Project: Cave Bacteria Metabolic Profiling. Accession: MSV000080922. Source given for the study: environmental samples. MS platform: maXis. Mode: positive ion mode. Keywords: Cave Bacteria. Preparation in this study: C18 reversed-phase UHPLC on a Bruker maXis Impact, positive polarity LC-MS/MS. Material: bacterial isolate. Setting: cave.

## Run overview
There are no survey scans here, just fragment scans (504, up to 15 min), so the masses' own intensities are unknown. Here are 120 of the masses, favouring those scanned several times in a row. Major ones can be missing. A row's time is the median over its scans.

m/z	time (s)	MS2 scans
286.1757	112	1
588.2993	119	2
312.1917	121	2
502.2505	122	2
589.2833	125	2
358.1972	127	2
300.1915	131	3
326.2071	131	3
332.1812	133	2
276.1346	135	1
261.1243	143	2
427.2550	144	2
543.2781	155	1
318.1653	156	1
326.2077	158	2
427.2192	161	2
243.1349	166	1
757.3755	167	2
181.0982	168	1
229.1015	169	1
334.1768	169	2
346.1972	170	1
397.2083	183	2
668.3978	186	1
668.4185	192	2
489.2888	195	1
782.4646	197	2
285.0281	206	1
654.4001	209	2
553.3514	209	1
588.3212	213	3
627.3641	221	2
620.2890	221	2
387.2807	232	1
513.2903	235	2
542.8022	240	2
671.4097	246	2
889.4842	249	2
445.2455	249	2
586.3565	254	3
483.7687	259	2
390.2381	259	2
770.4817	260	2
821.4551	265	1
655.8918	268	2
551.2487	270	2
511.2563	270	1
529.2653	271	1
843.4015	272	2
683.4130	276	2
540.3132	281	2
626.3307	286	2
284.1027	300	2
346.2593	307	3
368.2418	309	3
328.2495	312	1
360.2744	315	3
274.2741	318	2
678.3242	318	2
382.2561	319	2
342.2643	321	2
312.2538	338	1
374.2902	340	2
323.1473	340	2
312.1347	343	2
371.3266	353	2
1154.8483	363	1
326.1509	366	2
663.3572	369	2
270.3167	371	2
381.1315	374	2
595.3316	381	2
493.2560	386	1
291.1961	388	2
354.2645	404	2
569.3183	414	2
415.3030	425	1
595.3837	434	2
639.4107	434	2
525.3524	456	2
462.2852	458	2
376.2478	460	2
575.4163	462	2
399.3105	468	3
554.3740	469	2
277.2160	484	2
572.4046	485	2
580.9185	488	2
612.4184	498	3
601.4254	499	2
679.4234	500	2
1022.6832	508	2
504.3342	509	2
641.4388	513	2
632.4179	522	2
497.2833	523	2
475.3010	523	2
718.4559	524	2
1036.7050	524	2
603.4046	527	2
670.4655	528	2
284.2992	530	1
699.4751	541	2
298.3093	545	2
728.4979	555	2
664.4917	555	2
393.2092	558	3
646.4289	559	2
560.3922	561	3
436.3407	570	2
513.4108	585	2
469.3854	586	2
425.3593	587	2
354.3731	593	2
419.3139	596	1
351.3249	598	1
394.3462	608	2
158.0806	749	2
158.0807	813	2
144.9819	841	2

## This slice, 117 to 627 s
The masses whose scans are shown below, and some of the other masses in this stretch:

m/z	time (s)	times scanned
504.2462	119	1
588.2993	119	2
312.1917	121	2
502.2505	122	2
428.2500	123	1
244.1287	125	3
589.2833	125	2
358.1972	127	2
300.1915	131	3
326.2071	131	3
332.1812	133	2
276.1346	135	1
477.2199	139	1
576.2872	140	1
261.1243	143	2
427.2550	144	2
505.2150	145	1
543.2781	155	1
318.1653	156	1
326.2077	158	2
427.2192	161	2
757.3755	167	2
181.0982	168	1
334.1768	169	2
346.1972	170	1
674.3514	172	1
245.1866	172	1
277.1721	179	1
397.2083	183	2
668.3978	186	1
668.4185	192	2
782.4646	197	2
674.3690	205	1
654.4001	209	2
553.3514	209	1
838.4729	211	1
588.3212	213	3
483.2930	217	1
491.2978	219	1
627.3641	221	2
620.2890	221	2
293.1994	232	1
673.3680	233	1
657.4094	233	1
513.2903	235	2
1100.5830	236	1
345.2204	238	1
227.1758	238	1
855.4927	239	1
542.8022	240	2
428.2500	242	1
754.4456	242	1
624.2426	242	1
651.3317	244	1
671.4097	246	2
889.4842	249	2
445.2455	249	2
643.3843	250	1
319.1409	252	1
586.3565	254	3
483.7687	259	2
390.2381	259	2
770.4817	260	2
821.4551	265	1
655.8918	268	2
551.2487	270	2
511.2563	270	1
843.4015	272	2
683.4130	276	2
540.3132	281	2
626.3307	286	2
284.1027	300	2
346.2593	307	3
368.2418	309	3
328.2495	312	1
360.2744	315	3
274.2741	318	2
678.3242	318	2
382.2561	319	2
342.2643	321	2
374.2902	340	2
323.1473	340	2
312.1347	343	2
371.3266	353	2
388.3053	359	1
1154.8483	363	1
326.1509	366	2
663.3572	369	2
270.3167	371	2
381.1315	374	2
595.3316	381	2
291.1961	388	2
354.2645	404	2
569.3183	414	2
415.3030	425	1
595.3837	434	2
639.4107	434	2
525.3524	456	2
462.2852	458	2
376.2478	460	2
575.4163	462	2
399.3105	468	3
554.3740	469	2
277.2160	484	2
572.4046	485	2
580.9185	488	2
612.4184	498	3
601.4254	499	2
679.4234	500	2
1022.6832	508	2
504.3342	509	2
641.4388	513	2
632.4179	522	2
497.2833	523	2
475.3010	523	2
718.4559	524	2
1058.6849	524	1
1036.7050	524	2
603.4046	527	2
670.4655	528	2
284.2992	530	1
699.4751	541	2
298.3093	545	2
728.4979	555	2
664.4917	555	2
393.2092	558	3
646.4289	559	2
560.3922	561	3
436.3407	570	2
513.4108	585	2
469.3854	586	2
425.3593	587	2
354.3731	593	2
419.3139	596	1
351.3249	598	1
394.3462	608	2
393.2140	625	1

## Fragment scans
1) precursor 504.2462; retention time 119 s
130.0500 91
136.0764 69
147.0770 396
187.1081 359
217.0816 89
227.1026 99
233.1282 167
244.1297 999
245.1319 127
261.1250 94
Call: C24H34N5O7+; most likely C24H33N5O7 as [M+H]+. No structure assigned. Likely class: Polypeptides.
Possible structures for C24H33N5O7 [M+H]+ (probability): NC(=O)CCC(NC(=O)C1CCCN1C(=O)C(Cc1ccc(O)cc1)NC(=O)C1CCCN1)C(=O)O (in silico) (0.22); none of these (0.78)
Assigned peaks: 244.1297 C10H18N3O4+; 233.1282 C13H17N2O2+; 227.1026 C10H15N2O4+; 217.0816 C8H13N2O5+; 187.1081 C8H15N2O3+; 147.0770 C5H11N2O3+; 136.0764 C8H10NO+; 130.0500 C5H8NO3+

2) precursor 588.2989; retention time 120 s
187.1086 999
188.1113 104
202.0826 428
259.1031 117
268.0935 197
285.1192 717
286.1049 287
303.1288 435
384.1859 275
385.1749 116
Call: C24H42N7O10+; most likely C24H41N7O10 as [M+H]+. No structure assigned. Likely class: Carboxylic acids and derivatives.
Assigned peaks: 187.1086 C8H15N2O3+

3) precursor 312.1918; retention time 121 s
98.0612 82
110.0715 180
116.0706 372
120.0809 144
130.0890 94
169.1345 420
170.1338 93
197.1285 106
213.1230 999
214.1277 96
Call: Tentatively Val-pro-pro, CC(C)C(N)C(=O)N1CCCC1C(=O)N1CCCC1C(=O)O or a related isomer (C15H25N3O4, [M+H]+).
Assigned peaks: 213.1230 C10H17N2O3+ loss of C5H9NO; 197.1285 C10H17N2O2+; 169.1345 C9H17N2O+; 120.0809 C8H10N+; 116.0706 C5H10NO2+; 110.0715 C5H8N3+; 98.0612 C5H8NO+

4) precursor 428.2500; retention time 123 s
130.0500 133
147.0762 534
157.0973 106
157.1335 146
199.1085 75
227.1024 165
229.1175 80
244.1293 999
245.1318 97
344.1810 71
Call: C19H34N5O6+; most likely C19H33N5O6 as [M+H]+. No structure assigned. Likely class: Polypeptides.
Possible structures for C19H33N5O6 [M+H]+ (probability): CCC(C)C(NC(=O)C(C)N)C(=O)N1CCCC1C(=O)NC(CCC(N)=O)C(=O)O (in silico) (0.13); CC(C)CC(NC(=O)C(C)N)C(=O)N1CCCC1C(=O)NC(CCC(N)=O)C(=O)O (in silico) (0.08); none of these (0.79)
Assigned peaks: 344.1810 C15H26N3O6+ loss of C4H8N2; 244.1293 C10H18N3O4+; 229.1175 C10H17N2O4+; 227.1024 C10H15N2O4+; 199.1085 C9H15N2O3+; 157.1335 C8H17N2O+; 157.0973 C7H13N2O2+; 147.0762 C5H11N2O3+; 130.0500 C5H8NO3+

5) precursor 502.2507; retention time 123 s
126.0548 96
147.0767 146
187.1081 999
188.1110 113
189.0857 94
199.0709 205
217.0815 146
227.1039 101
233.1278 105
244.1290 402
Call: C21H36N5O9+; most likely C21H35N5O9 as [M+H]+. No structure assigned. This scan alone may not settle the call.
Assigned peaks: 244.1290 C10H18N3O4+; 233.1278 C13H17N2O2+; 227.1039 C10H15N2O4+; 217.0815 C8H13N2O5+; 199.0709 C8H11N2O4+; 187.1081 C8H15N2O3+; 147.0767 C5H11N2O3+; 126.0548 C6H8NO2+

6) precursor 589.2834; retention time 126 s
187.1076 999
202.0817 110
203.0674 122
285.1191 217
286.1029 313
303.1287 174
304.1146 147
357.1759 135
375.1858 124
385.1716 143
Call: Best ion formula, uncertain: C24H41N6O11+.
Assigned peaks: 202.0817 C7H12N3O4+; 187.1076 C8H15N2O3+

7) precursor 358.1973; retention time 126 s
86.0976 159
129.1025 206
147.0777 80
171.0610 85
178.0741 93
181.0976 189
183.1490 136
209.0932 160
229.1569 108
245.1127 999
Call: Tentatively Ile-Pro-Glu, CCC(C)C(N)C(=O)N1CCCC1C(=O)NC(CCC(=O)O)C(=O)O or a related isomer (C16H27N3O6, [M+H]+).
Assigned peaks: 245.1127 C10H17N2O5+; 209.0932 C10H13N2O3+; 183.1490 C10H19N2O+; 181.0976 C9H13N2O2+; 171.0610 C3H11N2O6+; 147.0777 C5H11N2O3+; 129.1025 C6H13N2O+; 86.0976 C5H12N+

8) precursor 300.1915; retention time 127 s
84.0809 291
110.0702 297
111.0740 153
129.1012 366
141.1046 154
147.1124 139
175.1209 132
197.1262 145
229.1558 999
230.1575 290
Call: C14H26N3O4+; most likely C14H25N3O4 as [M+H]+. No structure assigned. This scan alone may not settle the call.
Possible structures for C14H25N3O4 [M+H]+ (probability): Ala-Pro-Ile, CCC(C)C(NC(=O)C1CCCN1C(=O)C(C)N)C(=O)O (0.23); Ala-Pro-Leu, CC(C)CC(NC(=O)C1CCCN1C(=O)C(C)N)C(=O)O (0.09); none of these (0.68)
Assigned peaks: 229.1558 C11H21N2O3+ loss of C3H5NO; 147.1124 C6H15N2O2+; 129.1012 C6H13N2O+; 110.0702 C5H8N3+; 84.0809 C5H10N+

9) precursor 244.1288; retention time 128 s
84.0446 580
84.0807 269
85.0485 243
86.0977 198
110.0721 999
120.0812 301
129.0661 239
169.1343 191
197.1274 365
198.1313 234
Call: Small ions: 86.0977 C5H12N+, 84.0807 C5H10N+. Ranked ion formulas (unconfirmed): C10H18N3O4+ 0.42.

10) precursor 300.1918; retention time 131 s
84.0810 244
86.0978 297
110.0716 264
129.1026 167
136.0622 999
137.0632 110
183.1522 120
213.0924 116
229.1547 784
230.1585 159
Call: Best ion formula, uncertain: C14H26N3O4+. This scan alone may not settle the call.
Possible structures for C14H25N3O4 [M+H]+ (probability): Ala-Pro-Ile, CCC(C)C(NC(=O)C1CCCN1C(=O)C(C)N)C(=O)O (0.13); Ala-Pro-Leu, CC(C)CC(NC(=O)C1CCCN1C(=O)C(C)N)C(=O)O (0.04); none of these (0.83)
Assigned peaks: 229.1547 C11H21N2O3+ loss of C3H5NO; 136.0622 C4H10NO4+; 129.1026 C6H13N2O+; 110.0716 C5H8N3+; 86.0978 C5H12N+; 84.0810 C5H10N+

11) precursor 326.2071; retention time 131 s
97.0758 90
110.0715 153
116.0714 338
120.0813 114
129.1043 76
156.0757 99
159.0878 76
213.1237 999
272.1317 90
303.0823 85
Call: C16H28N3O4+; most likely C16H27N3O4 as [M+H]+. No structure assigned.
Possible structures for C16H27N3O4 [M+H]+ (probability): Ile-Pro-Pro, CCC(C)C(N)C(=O)N1CCCC1C(=O)N1CCCC1C(=O)O (0.34); Leu-Pro-Pro, CC(C)CC(N)C(=O)N1CCCC1C(=O)N1CCCC1C(=O)O (0.12); none of these (0.54)
Assigned peaks: 213.1237 C10H17N2O3+; 156.0757 C6H10N3O2+; 120.0813 C8H10N+; 116.0714 C5H10NO2+; 110.0715 C5H8N3+; 97.0758 C5H9N2+

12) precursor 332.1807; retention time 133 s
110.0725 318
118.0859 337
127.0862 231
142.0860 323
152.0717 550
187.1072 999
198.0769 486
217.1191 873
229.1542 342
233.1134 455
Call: C14H26N3O6+; most likely C14H25N3O6 as [M+H]+. No structure assigned.
Possible structures for C14H25N3O6 [M+H]+ (probability): Asp-Val-Val, CC(C)C(NC(=O)C(NC(=O)C(N)CC(=O)O)C(C)C)C(=O)O (0.10); none of these (0.90)
Assigned peaks: 233.1134 C9H17N2O5+ loss of C5H9NO; 229.1542 C11H21N2O3+; 217.1191 C9H17N2O4+; 198.0769 C9H12NO4+; 187.1072 C8H15N2O3+; 152.0717 C8H10NO2+; 142.0860 C7H12NO2+; 127.0862 C6H11N2O+; 118.0859 C5H12NO2+

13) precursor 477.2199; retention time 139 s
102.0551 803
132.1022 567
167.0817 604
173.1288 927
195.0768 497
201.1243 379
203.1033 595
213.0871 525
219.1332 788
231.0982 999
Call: C19H33N4O10+; most likely C19H32N4O10 as [M+H]+. No structure assigned.
Assigned peaks: 231.0982 C9H15N2O5+; 219.1332 C9H19N2O4+; 213.0871 C9H13N2O4+; 203.1033 C8H15N2O4+; 201.1243 C9H17N2O3+; 195.0768 C9H11N2O3+; 173.1288 C8H17N2O2+; 167.0817 C8H11N2O2+; 132.1022 C6H14NO2+; 102.0551 C4H8NO2+

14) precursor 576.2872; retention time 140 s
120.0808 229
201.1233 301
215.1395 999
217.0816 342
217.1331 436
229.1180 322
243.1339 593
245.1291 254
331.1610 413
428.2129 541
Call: C24H42N5O11+; most likely C24H41N5O11 as [M+H]+. No structure assigned.
Assigned peaks: 245.1291 C14H17N2O2+; 243.1339 C11H19N2O4+; 229.1180 C10H17N2O4+; 217.1331 C13H17N2O+; 217.0816 C8H13N2O5+; 215.1395 C10H19N2O3+; 201.1233 C9H17N2O3+; 120.0808 C8H10N+

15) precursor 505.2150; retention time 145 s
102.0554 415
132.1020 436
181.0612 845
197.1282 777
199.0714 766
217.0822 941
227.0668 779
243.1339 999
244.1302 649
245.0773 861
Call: C20H33N4O11+; most likely C20H32N4O11 as [M+H]+. No structure assigned.
Assigned peaks: 245.0773 C9H13N2O6+; 244.1302 C10H18N3O4+; 243.1339 C11H19N2O4+; 227.0668 C9H11N2O5+; 217.0822 C8H13N2O5+; 199.0714 C8H11N2O4+; 197.1282 C10H17N2O2+; 181.0612 C8H9N2O3+; 132.1020 C6H14NO2+; 102.0554 C4H8NO2+

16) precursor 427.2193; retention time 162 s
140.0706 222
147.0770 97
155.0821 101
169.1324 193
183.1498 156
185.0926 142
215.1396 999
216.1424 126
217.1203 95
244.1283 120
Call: C19H31N4O7+; most likely C19H30N4O7 as [M+H]+. No structure assigned.
Assigned peaks: 244.1283 C10H18N3O4+; 215.1396 C10H19N2O3+; 185.0926 C8H13N2O3+; 183.1498 C10H19N2O+; 169.1324 C9H17N2O+; 155.0821 C7H11N2O2+; 147.0770 C5H11N2O3+; 140.0706 C7H10NO2+

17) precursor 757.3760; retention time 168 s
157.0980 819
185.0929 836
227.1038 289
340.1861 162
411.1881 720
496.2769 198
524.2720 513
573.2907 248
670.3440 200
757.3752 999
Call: C32H53N8O13+; most likely C32H52N8O13 as [M+H]+. No structure assigned.
Assigned peaks: 757.3752 C32H53N8O13+ (precursor); 670.3440 C29H48N7O11+ loss of C3H5NO2; 185.0929 C8H13N2O3+; 157.0980 C7H13N2O2+

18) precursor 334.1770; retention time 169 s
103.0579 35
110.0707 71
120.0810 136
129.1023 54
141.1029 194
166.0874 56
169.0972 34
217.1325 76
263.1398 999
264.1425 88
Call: Tentatively Ala-Pro-Phe, CC(N)C(=O)N1CCCC1C(=O)NC(Cc1ccccc1)C(=O)O or a related isomer (C17H23N3O4, [M+H]+).
Assigned peaks: 263.1398 C14H19N2O3+ loss of C3H5NO; 217.1325 C13H17N2O+; 166.0874 C9H12NO2+; 141.1029 C7H13N2O+; 129.1023 C6H13N2O+; 120.0810 C8H10N+; 110.0707 C5H8N3+

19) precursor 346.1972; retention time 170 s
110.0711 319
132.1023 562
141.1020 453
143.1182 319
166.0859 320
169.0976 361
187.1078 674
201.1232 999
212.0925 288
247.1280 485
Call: C15H28N3O6+; most likely C15H27N3O6 as [M+H]+. No structure assigned.
Possible structures for C15H27N3O6 [M+H]+ (probability): Val-Asp-Leu, CC(C)CC(NC(=O)C(CC(=O)O)NC(=O)C(N)C(C)C)C(=O)O (0.11); none of these (0.89)
Assigned peaks: 247.1280 C10H19N2O5+ loss of C5H9NO; 212.0925 C10H14NO4+; 201.1232 C9H17N2O3+; 187.1078 C8H15N2O3+; 169.0976 C8H13N2O2+; 166.0859 C9H12NO2+; 143.1182 C7H15N2O+; 141.1020 C7H13N2O+; 132.1023 C6H14NO2+; 110.0711 C5H8N3+

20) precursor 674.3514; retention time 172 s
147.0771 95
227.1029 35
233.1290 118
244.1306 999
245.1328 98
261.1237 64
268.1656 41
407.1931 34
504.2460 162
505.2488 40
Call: Tentatively CC(N)C(=O)NC(C(=O)N1CCCC1C(=O)NC(Cc1ccc(O)cc1)C(=O)N1CCCC1C(=O)NC(CCC(N)=O)C(=O)O)C(C)C or a related isomer (C32H47N7O9, [M+H]+).
Assigned peaks: 268.1656 C13H22N3O3+; 261.1237 C14H17N2O3+; 233.1290 C13H17N2O2+; 147.0771 C5H11N2O3+

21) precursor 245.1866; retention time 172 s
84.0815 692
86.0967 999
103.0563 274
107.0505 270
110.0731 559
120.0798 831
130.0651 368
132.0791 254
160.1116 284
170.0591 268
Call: C12H25N2O3+; most likely C12H24N2O3 as [M+H]+. No structure assigned. Likely class: Carboxylic acids and derivatives. This scan alone may not settle the call.
Possible structures for C12H24N2O3 [M+H]+ (probability): Leucylleucine, CC(C)CC(N)C(=O)NC(CC(C)C)C(=O)O (0.15); H-Leu-Ile-OH, CCC(C)C(NC(=O)C(N)CC(C)C)C(=O)O (0.03); none of these (0.82)
Assigned peaks: 160.1116 C11H14N+; 132.0791 C9H10N+; 130.0651 C9H8N+; 120.0798 C8H10N+; 107.0505 C7H7O+; 86.0967 C5H12N+; 84.0815 C5H10N+

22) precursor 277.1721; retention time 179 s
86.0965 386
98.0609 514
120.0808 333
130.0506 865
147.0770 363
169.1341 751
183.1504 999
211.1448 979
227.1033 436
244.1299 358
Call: Small ions: 86.0965 C5H12N+.

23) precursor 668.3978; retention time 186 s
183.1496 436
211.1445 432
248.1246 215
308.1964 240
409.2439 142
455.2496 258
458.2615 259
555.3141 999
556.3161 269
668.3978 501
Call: Tentatively CCC(C)C(N)C(=O)N1CCCC1C(=O)N1CCCC1C(=O)NC(CC(C)C)C(=O)NC(C(=O)NC(CCC(N)=O)C(=O)O)C(C)O or a related isomer (C31H53N7O9, [M+H]+). Likely class: Polypeptides.
Possible structures for C31H53N7O9 [M+H]+ (probability): CCC(C)C(N)C(=O)N1CCCC1C(=O)N1CCCC1C(=O)NC(CC(C)C)C(=O)NC(C(=O)NC(CCC(N)=O)C(=O)O)C(C)O (0.37); CCC(C)C(N)C(=O)N1CCCC1C(=O)N1CCCC1C(=O)NC(C(=O)NC(C(=O)NC(CCC(N)=O)C(=O)O)C(C)O)C(C)CC (in silico) (0.03); none of these (0.60)
Assigned peaks: 668.3978 C31H54N7O9+ (precursor); 211.1445 C11H19N2O2+; 183.1496 C10H19N2O+

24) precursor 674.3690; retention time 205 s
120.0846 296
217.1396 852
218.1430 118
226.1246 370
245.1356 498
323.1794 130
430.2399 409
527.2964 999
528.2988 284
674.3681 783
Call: Ranked ion formulas (unconfirmed): C32H56N3O10S+ 0.16.

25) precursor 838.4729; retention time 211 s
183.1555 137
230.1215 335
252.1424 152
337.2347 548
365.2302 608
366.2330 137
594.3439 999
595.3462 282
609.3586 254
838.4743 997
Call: Best ion formula, uncertain: C38H64N9O12+. This scan alone may not settle the call.

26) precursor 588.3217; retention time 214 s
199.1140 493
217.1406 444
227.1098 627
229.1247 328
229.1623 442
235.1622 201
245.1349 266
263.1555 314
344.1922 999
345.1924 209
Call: C29H43N6O7+; most likely C29H42N6O7 as [M+H]+. No structure assigned. What was isolated is the M+1 isotope of that ion.

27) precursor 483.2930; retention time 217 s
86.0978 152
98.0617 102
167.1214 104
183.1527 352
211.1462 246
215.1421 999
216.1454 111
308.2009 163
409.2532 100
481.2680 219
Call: Small ions: 98.0617 C5H8NO+, 86.0978 C5H12N+.

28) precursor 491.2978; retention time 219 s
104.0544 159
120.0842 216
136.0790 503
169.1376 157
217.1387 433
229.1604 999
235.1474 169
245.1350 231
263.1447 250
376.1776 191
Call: Unknown.

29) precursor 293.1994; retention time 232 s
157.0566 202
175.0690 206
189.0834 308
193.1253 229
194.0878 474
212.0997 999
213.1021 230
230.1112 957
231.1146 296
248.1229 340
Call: No confident match or formula.

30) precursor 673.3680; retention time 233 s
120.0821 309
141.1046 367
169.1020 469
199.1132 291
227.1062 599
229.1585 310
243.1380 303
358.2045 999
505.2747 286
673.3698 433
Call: Unassigned.

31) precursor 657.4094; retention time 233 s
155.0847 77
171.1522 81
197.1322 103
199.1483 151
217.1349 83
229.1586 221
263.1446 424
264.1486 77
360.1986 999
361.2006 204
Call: Unassigned.

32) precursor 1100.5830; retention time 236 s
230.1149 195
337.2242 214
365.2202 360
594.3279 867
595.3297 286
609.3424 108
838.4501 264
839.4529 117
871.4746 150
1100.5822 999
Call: Ion formula C55H78N11O13+; adduct and structure open. Likely class: Carboxylic acids and derivatives.

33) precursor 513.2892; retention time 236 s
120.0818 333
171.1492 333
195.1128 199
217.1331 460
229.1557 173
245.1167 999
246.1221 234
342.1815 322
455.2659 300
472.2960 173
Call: Not annotated.

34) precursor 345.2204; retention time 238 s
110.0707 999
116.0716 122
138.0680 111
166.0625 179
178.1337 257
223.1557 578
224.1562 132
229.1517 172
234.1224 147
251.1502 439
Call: Reads as magnesium adduct ion (MgC13H34N2O5Na+).

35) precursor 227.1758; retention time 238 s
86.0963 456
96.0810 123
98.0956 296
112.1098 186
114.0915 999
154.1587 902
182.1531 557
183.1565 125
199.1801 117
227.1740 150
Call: Ion formula C12H23N2O2+; adduct and structure open. Likely class: Carboxylic acids and derivatives.
Assigned peaks: 227.1740 C12H23N2O2+ (precursor); 199.1801 C11H23N2O+ loss of CO; 182.1531 C11H20NO+ loss of CH3NO; 154.1587 C10H20N+ loss of C2H3NO2; 114.0915 C6H12NO+; 98.0956 C6H12N+; 96.0810 C6H10N+; 86.0963 C5H12N+

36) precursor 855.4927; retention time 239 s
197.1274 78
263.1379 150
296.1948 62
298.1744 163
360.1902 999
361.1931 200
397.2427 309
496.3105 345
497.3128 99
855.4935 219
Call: Tentatively CC(C)C(NC(=O)C(NC(=O)C1CCCN1C(=O)C(N)C(C)O)C(C)C)C(=O)NC(C(=O)N1CCCC1C(=O)N1CCCC1C(=O)NC(Cc1ccccc1)C(=O)O)C(C)C or a related isomer (C43H66N8O10, [M+H]+). Likely class: Polypeptides.

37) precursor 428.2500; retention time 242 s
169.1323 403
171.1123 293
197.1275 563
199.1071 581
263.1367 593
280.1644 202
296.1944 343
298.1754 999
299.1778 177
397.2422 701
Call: Best ion formula, uncertain: C19H34N5O6+. The call may need more than this one scan.
Assigned peaks: 199.1071 C9H15N2O3+; 197.1275 C10H17N2O2+; 171.1123 C8H15N2O2+

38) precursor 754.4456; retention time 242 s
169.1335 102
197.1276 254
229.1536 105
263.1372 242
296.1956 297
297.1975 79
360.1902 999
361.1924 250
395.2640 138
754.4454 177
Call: C39H60N7O8+; most likely C39H59N7O8 as [M+H]+. No structure assigned. Likely class: Polypeptides.
Possible structures for C39H59N7O8 [M+H]+ (probability): CC(C)C(N)C(=O)N1CCCC1C(=O)NC(C(=O)NC(C(=O)N1CCCC1C(=O)N1CCCC1C(=O)NC(Cc1ccccc1)C(=O)O)C(C)C)C(C)C (in silico) (0.12); none of these (0.88)
Assigned peaks: 754.4454 C39H60N7O8+ (precursor); 229.1536 C11H21N2O3+; 197.1276 C10H17N2O2+; 169.1335 C9H17N2O+

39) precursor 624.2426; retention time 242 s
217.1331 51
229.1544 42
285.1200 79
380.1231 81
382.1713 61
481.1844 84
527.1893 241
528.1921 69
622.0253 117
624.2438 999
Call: C29H39N5NaO7S+; most likely C29H39N5O7S as [M+Na]+. No structure assigned.
Possible structures for C29H39N5O7S [M+Na]+ (probability): CSCCC(NC(=O)C1CCC(=O)N1)C(=O)N1CCCC1C(=O)NC(Cc1ccccc1)C(=O)N1CCCC1C(=O)O (in silico) (0.17); none of these (0.83)

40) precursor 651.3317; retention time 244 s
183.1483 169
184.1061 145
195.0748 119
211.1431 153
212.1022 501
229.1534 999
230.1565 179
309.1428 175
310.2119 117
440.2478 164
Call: C30H47N6O10+; most likely C30H46N6O10 as [M+H]+. No structure assigned. This scan alone may not settle the call.
Assigned peaks: 229.1534 C11H21N2O3+; 212.1022 C9H14N3O3+; 211.1431 C11H19N2O2+; 183.1483 C10H19N2O+

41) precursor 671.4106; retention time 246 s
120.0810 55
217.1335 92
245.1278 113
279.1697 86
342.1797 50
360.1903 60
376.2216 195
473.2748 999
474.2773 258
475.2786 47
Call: Tentatively CC(C)CC(NC(=O)C(Cc1ccccc1)NC(=O)C1CCCN1C(=O)C1CCCN1C(=O)C(NC(=O)C(N)C(C)C)C(C)C)C(=O)O or a related isomer (C35H54N6O7, [M+H]+). Likely class: Polypeptides.
Assigned peaks: 245.1278 C14H17N2O2+; 217.1335 C13H17N2O+; 120.0810 C8H10N+

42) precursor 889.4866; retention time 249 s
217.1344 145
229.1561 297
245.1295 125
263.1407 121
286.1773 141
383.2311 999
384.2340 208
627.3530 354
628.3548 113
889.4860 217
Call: Tentatively CCC(C)C(NC(=O)C1CCCN1C(=O)CNC(=O)C1CCCN1C(=O)C(Cc1ccccc1)NC(=O)C1CCCN1C(=O)C(Cc1ccc(O)cc1)NC(=O)C(N)C(C)C)C(=O)O or a related isomer (C46H64N8O10, [M+H]+). Likely class: Carboxylic acids and derivatives.
Possible structures for C46H64N8O10 [M+H]+ (probability): CCC(C)C(NC(=O)C1CCCN1C(=O)CNC(=O)C1CCCN1C(=O)C(Cc1ccccc1)NC(=O)C1CCCN1C(=O)C(Cc1ccc(O)cc1)NC(=O)C(N)C(C)C)C(=O)O (0.38); none of these (0.62)
Assigned peaks: 889.4860 C46H65N8O10+ (precursor); 229.1561 C11H21N2O3+; 217.1344 C13H17N2O+

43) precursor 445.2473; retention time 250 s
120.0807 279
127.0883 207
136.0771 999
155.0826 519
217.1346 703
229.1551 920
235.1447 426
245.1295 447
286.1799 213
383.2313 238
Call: Small ions: 127.0883 C6H11N2O+.

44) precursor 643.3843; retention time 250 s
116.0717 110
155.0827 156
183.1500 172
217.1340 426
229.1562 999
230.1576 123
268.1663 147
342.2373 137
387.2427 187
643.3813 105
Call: C33H51N6O7+; most likely C33H50N6O7 as [M+H]+. No structure assigned. This scan alone may not settle the call.
Assigned peaks: 643.3813 C33H51N6O7+ (precursor); 268.1663 C13H22N3O3+; 217.1340 C13H17N2O+; 183.1500 C10H19N2O+; 155.0827 C7H11N2O2+; 116.0717 C5H10NO2+

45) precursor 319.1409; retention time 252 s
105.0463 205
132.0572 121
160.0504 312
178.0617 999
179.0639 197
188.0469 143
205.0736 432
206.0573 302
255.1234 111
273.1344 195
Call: C15H19N4O4+; most likely C15H18N4O4 as [M+H]+. No structure assigned. Likely class: Carboxylic acids and derivatives.
Assigned peaks: 273.1344 C14H17N4O2+ loss of CH2O2; 255.1234 C14H15N4O+ loss of CH2O2 + H2O; 206.0573 C9H8N3O3+; 178.0617 C8H8N3O2+; 160.0504 C8H6N3O+; 105.0463 C6H5N2+

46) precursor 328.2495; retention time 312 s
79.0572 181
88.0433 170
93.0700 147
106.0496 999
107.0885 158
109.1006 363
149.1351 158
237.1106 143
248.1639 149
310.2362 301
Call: C18H34NO4+; most likely C18H33NO4 as [M+H]+. No structure assigned. Some main peaks are unassigned, so the spectrum may be mixed.

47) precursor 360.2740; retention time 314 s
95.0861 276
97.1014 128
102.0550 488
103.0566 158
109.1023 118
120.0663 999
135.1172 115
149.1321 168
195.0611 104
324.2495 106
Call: Ion formula C19H38NO5+; adduct and structure open.
Assigned peaks: 149.1321 C11H17+; 135.1172 C10H15+; 120.0663 C4H10NO3+; 109.1023 C8H13+; 102.0550 C4H8NO2+; 97.1014 C7H13+; 95.0861 C7H11+

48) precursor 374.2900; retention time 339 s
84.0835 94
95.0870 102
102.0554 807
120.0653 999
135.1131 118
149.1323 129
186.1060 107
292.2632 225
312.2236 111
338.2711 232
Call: Ion formula C20H40NO5+; adduct and structure open. Likely class: Carboxylic acids and derivatives.
Assigned peaks: 338.2711 C20H36NO3+ loss of 2 H2O; 292.2632 C19H34NO+; 149.1323 C11H17+; 120.0653 C4H10NO3+; 102.0554 C4H8NO2+; 95.0870 C7H11+

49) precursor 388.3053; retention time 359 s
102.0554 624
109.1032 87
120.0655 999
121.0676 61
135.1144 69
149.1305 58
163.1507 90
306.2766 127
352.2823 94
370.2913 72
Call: C21H42NO5+; most likely C21H41NO5 as [M+H]+. No structure assigned. Likely class: Carboxylic acids and derivatives.
Possible structures for C21H41NO5 [M+H]+ (probability): CCCCCCCCCCCCCCC(O)CC(=O)NC(C(=O)O)C(C)O (in silico) (0.13); none of these (0.87)
Assigned peaks: 370.2913 C21H40NO4+ loss of H2O; 352.2823 C21H38NO3+ loss of 2 H2O; 306.2766 C20H36NO+; 120.0655 C4H10NO3+; 102.0554 C4H8NO2+

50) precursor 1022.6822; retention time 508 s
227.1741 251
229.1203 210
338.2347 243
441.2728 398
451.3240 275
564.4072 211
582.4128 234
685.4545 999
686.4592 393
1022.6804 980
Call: Likely Surfactin B, CC(C)CCCCCCCCC1CC(=O)NC(CCC(=O)O)C(=O)NC(CC(C)C)C(=O)NC(CC(C)C)C(=O)NC(C(C)C)C(=O)NC(CC(=O)O)C(=O)NC(CC(C)C)C(=O)NC(CC(C)C)C(=O)O1 or a close isomer (C52H91N7O13, [M+H]+). Likely class: Peptidomimetics.
Possible structures for C52H91N7O13 [M+H]+ (probability): Surfactin B, CC(C)CCCCCCCCC1CC(=O)NC(CCC(=O)O)C(=O)NC(CC(C)C)C(=O)NC(CC(C)C)C(=O)NC(C(C)C)C(=O)NC(CC(=O)O)C(=O)NC(CC(C)C)C(=O)NC(CC(C)C)C(=O)O1 (0.20); CCC(C)C1NC(=O)C(CC(C)C)NC(=O)C(CC(=O)O)NC(=O)C(C(C)C)NC(=O)C(CC(C)C)NC(=O)C(CC(C)C)NC(=O)C(CCC(=O)O)NC(=O)CC(CCCCCCCCC(C)C)OC1=O (0.15); Surfactin, CCCCCCCCCCCC1CC(=O)NC(CCC(=O)O)C(=O)NC(CC(C)C)C(=O)NC(CC(C)C)C(=O)NC(C(C)C)C(=O)NC(CC(=O)O)C(=O)NC(CC(C)C)C(=O)NC(CC(C)C)C(=O)O1 (0.09); CCC(C)CCCCCCCC1CC(=O)NC(CCC(=O)O)C(=O)NC(CC(C)C)C(=O)NC(CC(C)C)C(=O)NC(C(C)C)C(=O)NC(CC(=O)O)C(=O)NC(CC(C)C)C(=O)NC(CC(C)C)C(=O)O1 (0.04); CC(C)CCCCCCCCCC1CC(=O)NC(CC(=O)O)C(=O)NC(CC(C)C)C(=O)NC(CC(C)C)C(=O)NC(C(C)C)C(=O)NC(C(C)C)C(=O)NC(CCC(=O)O)C(=O)NC(CC(C)C)C(=O)O1 (0.04); none of these (0.48)
Assigned peaks: 1022.6804 C52H92N7O13+ (precursor); 227.1741 C12H23N2O2+

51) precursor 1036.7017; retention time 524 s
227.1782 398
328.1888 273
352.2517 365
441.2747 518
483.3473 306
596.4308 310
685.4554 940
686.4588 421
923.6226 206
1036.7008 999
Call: Tentatively Surfactin C, CC(C)CCCCCCCCCC1CC(O)=NC(CCC(=O)O)C(O)=NC(CC(C)C)C(O)=NC(CC(C)C)C(O)=NC(C(C)C)C(O)=NC(CC(=O)O)C(O)=NC(CC(C)C)C(O)=NC(CC(C)C)C(=O)O1 or a related isomer (C53H93N7O13, [M+H]+). Likely class: Peptidomimetics.

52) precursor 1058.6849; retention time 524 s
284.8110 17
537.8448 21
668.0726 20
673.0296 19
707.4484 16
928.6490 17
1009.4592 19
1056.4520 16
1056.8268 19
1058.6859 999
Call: Elutes with scan 51, and together they fit one molecule, C53H93N7O13, as [M+H]+ there and [M+Na]+ here. So this ion is probably C53H93N7NaO13+.

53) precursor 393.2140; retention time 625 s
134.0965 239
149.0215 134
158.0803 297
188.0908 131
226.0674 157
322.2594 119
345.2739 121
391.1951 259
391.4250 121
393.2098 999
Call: No annotation.

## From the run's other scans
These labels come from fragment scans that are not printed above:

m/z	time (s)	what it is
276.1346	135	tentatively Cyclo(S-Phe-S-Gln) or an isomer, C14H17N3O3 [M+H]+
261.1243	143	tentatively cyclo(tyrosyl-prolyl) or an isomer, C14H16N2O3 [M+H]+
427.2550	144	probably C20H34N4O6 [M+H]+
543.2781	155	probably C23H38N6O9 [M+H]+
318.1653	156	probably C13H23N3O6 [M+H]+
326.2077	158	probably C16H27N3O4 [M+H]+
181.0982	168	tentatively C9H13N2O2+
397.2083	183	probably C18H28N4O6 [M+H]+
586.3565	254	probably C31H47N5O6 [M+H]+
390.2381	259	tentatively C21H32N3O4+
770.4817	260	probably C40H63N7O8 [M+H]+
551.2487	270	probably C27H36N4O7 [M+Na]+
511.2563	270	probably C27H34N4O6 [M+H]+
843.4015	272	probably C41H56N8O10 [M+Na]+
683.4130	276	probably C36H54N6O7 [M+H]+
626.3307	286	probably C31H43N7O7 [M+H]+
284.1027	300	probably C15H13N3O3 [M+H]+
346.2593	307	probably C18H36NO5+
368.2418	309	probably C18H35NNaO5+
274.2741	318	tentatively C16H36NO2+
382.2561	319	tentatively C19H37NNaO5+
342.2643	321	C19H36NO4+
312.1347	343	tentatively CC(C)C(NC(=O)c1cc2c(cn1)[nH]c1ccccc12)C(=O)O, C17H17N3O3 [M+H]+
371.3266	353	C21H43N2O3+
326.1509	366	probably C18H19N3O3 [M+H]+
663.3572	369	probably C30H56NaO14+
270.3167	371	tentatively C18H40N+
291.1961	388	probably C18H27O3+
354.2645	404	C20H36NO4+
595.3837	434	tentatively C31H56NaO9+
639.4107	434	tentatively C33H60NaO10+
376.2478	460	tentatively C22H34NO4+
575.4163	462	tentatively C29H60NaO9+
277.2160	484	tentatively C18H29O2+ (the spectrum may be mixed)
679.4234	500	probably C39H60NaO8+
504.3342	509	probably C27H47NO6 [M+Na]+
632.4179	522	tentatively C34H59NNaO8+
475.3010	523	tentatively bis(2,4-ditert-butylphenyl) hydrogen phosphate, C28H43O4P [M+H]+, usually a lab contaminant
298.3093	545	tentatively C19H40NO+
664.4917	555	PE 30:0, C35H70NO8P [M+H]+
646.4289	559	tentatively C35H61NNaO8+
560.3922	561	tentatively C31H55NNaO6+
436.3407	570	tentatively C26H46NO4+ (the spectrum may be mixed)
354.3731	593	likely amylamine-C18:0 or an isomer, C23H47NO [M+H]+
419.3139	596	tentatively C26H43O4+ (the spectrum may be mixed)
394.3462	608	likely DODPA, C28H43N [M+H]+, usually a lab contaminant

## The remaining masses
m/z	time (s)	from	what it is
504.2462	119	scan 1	probably C24H33N5O7 [M+H]+
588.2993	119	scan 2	probably C24H41N7O10 [M+H]+
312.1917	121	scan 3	tentatively Val-pro-pro or an isomer, C15H25N3O4 [M+H]+
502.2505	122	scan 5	probably C21H35N5O9 [M+H]+
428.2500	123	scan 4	probably C19H33N5O6 [M+H]+
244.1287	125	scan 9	unknown
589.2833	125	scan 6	tentatively C24H41N6O11+
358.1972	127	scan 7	tentatively Ile-Pro-Glu or an isomer, C16H27N3O6 [M+H]+
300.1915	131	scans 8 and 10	probably C14H25N3O4 [M+H]+
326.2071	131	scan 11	probably C16H27N3O4 [M+H]+
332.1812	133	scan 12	probably C14H25N3O6 [M+H]+
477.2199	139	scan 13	probably C19H32N4O10 [M+H]+
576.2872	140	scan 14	probably C24H41N5O11 [M+H]+
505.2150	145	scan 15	probably C20H32N4O11 [M+H]+
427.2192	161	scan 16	probably C19H30N4O7 [M+H]+
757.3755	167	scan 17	probably C32H52N8O13 [M+H]+
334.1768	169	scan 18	tentatively Ala-Pro-Phe or an isomer, C17H23N3O4 [M+H]+
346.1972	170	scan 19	probably C15H27N3O6 [M+H]+
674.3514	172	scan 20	tentatively CC(N)C(=O)NC(C(=O)N1CCCC1C(=O)NC(Cc1ccc(O)cc1)C(=O)N1CCCC1C(=O)NC(CCC(N)=O)C(=O)O)C(C)C or an isomer, C32H47N7O9 [M+H]+
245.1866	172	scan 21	probably C12H24N2O3 [M+H]+
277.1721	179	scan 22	unknown
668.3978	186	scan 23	tentatively CCC(C)C(N)C(=O)N1CCCC1C(=O)N1CCCC1C(=O)NC(CC(C)C)C(=O)NC(C(=O)NC(CCC(N)=O)C(=O)O)C(C)O or an isomer, C31H53N7O9 [M+H]+
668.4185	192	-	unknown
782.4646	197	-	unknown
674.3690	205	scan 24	unknown
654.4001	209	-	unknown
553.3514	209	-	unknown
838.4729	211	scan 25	tentatively C38H64N9O12+
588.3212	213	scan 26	perhaps an isotope peak of C29H43N6O7+
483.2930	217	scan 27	unknown
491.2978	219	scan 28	unknown
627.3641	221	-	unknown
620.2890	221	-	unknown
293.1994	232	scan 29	unknown
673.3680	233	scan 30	unknown
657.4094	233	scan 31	unknown
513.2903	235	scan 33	unknown
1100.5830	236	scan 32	C55H78N11O13+
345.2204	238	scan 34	probably a magnesium adduct ion
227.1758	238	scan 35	C12H23N2O2+
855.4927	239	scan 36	tentatively CC(C)C(NC(=O)C(NC(=O)C1CCCN1C(=O)C(N)C(C)O)C(C)C)C(=O)NC(C(=O)N1CCCC1C(=O)N1CCCC1C(=O)NC(Cc1ccccc1)C(=O)O)C(C)C or an isomer, C43H66N8O10 [M+H]+
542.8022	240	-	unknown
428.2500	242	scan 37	tentatively C19H34N5O6+
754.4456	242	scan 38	probably C39H59N7O8 [M+H]+
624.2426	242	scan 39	probably C29H39N5O7S [M+Na]+
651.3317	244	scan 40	probably C30H46N6O10 [M+H]+
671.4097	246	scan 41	tentatively CC(C)CC(NC(=O)C(Cc1ccccc1)NC(=O)C1CCCN1C(=O)C1CCCN1C(=O)C(NC(=O)C(N)C(C)C)C(C)C)C(=O)O or an isomer, C35H54N6O7 [M+H]+
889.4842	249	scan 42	tentatively CCC(C)C(NC(=O)C1CCCN1C(=O)CNC(=O)C1CCCN1C(=O)C(Cc1ccccc1)NC(=O)C1CCCN1C(=O)C(Cc1ccc(O)cc1)NC(=O)C(N)C(C)C)C(=O)O or an isomer, C46H64N8O10 [M+H]+
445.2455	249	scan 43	unknown
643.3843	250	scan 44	probably C33H50N6O7 [M+H]+
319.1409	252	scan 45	probably C15H18N4O4 [M+H]+
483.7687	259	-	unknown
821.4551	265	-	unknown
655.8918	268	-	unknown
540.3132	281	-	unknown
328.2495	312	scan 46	probably C18H33NO4 [M+H]+ (the spectrum may be mixed)
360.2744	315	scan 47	C19H38NO5+
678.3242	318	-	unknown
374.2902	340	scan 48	C20H40NO5+
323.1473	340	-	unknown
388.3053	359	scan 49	probably C21H41NO5 [M+H]+
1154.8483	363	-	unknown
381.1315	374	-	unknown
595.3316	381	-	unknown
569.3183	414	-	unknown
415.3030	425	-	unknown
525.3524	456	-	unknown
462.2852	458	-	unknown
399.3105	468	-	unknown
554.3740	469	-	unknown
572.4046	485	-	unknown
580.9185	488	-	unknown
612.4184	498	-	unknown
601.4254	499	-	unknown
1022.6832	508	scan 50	likely Surfactin B or an isomer, C52H91N7O13 [M+H]+
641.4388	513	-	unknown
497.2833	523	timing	probably [M+Na]+ of the molecule that gives 475.3010 (C28H43O4P), usually a lab contaminant
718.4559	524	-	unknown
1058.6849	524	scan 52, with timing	probably [M+Na]+ of the molecule that gives 1036.7050 (tentatively Surfactin C or an isomer)
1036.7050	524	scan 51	tentatively Surfactin C or an isomer, C53H93N7O13 [M+H]+
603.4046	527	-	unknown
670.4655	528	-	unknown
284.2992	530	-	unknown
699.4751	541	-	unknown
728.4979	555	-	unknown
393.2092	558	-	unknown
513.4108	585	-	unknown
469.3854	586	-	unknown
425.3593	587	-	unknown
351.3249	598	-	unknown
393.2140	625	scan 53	unknown

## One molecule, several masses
- At 523 s, 2 masses probably come from one molecule, tentatively bis(2,4-ditert-butylphenyl) hydrogen phosphate (C28H43O4P), usually a lab contaminant: 475.3010 [M+H]+ and 497.2833 [M+Na]+.
- At 524 s, 2 masses probably come from one molecule, tentatively Surfactin C or an isomer (C53H93N7O13): 1036.7050 [M+H]+ and 1058.6849 [M+Na]+.